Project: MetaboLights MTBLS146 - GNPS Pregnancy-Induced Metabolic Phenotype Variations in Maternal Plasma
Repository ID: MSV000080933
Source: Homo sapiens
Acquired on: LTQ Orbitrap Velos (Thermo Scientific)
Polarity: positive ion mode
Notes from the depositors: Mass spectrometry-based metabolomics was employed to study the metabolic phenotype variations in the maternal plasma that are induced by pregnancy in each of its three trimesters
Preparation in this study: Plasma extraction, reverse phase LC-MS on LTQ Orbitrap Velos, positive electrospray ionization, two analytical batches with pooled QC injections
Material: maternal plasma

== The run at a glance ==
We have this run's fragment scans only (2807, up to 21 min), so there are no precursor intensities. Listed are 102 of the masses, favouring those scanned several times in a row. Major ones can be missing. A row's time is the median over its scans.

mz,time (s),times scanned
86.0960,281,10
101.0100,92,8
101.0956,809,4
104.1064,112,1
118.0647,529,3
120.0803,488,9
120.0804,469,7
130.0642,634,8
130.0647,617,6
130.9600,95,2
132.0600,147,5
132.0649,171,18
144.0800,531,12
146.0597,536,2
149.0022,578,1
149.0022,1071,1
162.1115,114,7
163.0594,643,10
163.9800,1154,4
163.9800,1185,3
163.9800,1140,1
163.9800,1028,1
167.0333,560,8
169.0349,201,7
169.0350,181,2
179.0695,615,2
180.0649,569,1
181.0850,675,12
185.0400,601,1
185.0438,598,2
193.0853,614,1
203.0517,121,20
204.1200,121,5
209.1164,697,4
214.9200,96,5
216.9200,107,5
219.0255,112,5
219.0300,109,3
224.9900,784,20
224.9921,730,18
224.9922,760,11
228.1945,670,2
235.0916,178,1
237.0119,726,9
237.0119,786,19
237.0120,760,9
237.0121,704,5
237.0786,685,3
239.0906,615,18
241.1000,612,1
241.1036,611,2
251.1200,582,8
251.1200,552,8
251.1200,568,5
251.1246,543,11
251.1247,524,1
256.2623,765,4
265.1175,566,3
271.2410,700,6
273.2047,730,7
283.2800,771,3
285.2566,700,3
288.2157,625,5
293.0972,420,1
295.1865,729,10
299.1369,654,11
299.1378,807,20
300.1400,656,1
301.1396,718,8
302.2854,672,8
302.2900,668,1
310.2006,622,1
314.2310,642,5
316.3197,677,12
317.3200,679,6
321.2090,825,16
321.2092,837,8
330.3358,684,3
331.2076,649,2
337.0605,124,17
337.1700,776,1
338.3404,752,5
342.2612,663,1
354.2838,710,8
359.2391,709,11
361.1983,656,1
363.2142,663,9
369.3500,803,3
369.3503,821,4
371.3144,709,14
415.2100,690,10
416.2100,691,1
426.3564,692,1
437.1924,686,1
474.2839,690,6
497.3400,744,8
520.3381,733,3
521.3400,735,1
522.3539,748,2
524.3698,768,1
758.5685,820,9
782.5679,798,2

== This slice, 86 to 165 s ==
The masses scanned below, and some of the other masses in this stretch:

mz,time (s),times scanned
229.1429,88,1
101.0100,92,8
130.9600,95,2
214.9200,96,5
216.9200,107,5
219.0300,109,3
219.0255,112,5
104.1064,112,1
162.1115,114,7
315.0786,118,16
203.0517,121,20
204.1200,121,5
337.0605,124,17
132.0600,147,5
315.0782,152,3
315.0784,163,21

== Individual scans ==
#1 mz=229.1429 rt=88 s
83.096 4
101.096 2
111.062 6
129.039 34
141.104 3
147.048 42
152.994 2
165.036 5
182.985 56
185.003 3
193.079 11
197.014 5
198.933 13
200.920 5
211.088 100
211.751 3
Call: Ion formula probably C12H21O4+. This scan alone may not settle the call. Much of the strong signal is not assigned to this ion.

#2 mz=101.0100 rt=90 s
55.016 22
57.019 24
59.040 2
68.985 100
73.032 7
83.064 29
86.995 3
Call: Likely inorganic or metal-containing ion. (p = 0.80)

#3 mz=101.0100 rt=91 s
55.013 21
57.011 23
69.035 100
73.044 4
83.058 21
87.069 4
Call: Likely inorganic or metal-containing ion. This scan alone may not settle the call. (p = 0.78)

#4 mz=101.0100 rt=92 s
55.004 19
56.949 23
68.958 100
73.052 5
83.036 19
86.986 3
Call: Likely inorganic or metal-containing ion. This scan alone may not settle the call. (p = 0.78)

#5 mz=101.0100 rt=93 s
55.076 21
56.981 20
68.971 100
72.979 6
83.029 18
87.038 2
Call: Likely inorganic or metal-containing ion. This scan alone may not settle the call. (p = 0.78)

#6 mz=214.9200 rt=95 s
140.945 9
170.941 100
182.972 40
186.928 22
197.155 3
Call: Likely inorganic or metal-containing ion. (p = 0.80)

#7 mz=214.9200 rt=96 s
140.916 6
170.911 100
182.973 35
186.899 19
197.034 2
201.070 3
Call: Likely inorganic or metal-containing ion. This scan alone may not settle the call. (p = 0.78)

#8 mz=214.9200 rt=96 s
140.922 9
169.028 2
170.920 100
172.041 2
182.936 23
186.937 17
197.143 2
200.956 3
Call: Likely inorganic or metal-containing ion. This scan alone may not settle the call. (p = 0.78)

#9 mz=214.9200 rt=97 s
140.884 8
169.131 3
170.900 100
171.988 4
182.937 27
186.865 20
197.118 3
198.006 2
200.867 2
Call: Likely inorganic or metal-containing ion. This scan alone may not settle the call. (p = 0.78)

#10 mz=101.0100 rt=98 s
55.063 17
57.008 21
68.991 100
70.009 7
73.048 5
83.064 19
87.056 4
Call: Likely inorganic or metal-containing ion. This scan alone may not settle the call. (p = 0.78)

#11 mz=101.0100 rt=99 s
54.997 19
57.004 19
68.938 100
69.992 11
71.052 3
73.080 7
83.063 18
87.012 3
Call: Likely inorganic or metal-containing ion. This scan alone may not settle the call. (p = 0.78)

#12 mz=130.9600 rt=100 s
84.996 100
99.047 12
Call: Likely inorganic or metal-containing ion. This scan alone may not settle the call. (p = 0.78)

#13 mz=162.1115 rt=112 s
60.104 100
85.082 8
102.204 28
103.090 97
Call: Ion formula probably C7H16NO3+. This scan alone may not settle the call. Much of the strong signal is not assigned to this ion.

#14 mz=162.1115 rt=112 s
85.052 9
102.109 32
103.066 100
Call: Ion formula probably C7H16NO3+. This scan alone may not settle the call. Much of the strong signal is not assigned to this ion.

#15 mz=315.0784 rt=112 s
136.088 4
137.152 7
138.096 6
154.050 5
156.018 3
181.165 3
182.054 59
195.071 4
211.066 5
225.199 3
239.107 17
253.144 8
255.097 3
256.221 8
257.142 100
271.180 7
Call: Ion formula probably C10H16N2NaO8+. This scan alone may not settle the call. Much of the strong signal is not assigned to this ion.

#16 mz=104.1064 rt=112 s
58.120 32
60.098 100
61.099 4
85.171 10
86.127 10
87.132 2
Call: Ion formula probably C5H14NO+. This scan alone may not settle the call. Much of the strong signal is not assigned to this ion.

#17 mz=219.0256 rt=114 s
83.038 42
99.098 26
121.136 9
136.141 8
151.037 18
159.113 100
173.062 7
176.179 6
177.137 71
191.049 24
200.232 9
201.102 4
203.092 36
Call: Likely inorganic or metal-containing ion. This scan alone may not settle the call. (p = 0.78)

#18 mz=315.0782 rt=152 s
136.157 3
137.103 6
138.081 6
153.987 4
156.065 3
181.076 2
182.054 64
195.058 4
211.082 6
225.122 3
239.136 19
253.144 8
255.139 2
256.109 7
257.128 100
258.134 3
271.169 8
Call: Ion formula probably C10H16N2NaO8+. This scan alone may not settle the call. Much of the strong signal is not assigned to this ion.

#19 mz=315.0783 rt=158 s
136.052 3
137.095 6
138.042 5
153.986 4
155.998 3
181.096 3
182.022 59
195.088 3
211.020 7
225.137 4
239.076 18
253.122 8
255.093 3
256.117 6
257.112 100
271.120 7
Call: Ion formula probably C10H16N2NaO8+. This scan alone may not settle the call. Much of the strong signal is not assigned to this ion.

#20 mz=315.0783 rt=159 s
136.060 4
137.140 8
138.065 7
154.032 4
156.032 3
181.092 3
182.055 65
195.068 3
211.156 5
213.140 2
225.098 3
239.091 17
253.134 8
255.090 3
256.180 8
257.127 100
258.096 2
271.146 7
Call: Ion formula probably C10H16N2NaO8+. This scan alone may not settle the call. Much of the strong signal is not assigned to this ion.

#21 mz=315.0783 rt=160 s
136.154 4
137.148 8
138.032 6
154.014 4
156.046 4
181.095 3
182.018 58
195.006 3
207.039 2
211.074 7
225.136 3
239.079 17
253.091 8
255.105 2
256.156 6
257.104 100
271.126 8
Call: Ion formula probably C10H16N2NaO8+. This scan alone may not settle the call. Much of the strong signal is not assigned to this ion.

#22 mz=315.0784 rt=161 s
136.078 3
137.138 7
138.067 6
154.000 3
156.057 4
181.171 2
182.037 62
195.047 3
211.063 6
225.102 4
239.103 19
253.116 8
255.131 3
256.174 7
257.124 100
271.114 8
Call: Ion formula probably C10H16N2NaO8+. This scan alone may not settle the call. Much of the strong signal is not assigned to this ion.

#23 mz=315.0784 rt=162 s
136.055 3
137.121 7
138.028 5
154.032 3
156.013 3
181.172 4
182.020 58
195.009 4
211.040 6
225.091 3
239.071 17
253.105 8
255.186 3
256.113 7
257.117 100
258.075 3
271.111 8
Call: Ion formula probably C10H16N2NaO8+. This scan alone may not settle the call. Much of the strong signal is not assigned to this ion.

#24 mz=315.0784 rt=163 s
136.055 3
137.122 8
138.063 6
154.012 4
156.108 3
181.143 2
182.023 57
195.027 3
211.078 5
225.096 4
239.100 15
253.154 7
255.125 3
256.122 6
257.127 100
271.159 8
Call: Ion formula probably C10H16N2NaO8+. This scan alone may not settle the call. Much of the strong signal is not assigned to this ion.

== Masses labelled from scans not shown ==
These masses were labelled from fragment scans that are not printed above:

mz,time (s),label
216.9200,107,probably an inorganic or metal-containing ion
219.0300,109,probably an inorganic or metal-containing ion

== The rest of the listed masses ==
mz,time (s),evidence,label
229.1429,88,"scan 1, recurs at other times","tentatively C12H21O4+ (the spectrum may be mixed) (perhaps background, or a peak's tail)"
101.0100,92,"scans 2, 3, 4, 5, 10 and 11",probably an inorganic or metal-containing ion
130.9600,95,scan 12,probably an inorganic or metal-containing ion
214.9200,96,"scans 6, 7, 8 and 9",probably an inorganic or metal-containing ion
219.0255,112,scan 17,probably an inorganic or metal-containing ion
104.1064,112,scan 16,tentatively C5H14NO+ (the spectrum may be mixed)
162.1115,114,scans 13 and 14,tentatively C7H16NO3+ (the spectrum may be mixed)
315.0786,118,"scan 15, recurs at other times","tentatively C10H16N2NaO8+ (the spectrum may be mixed) (perhaps background, or a peak's tail)"
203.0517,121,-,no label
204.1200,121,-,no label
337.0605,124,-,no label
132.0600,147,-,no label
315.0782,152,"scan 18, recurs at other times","tentatively C10H16N2NaO8+ (the spectrum may be mixed) (perhaps background, or a peak's tail)"
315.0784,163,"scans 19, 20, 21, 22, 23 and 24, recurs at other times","tentatively C10H16N2NaO8+ (the spectrum may be mixed) (perhaps background, or a peak's tail)"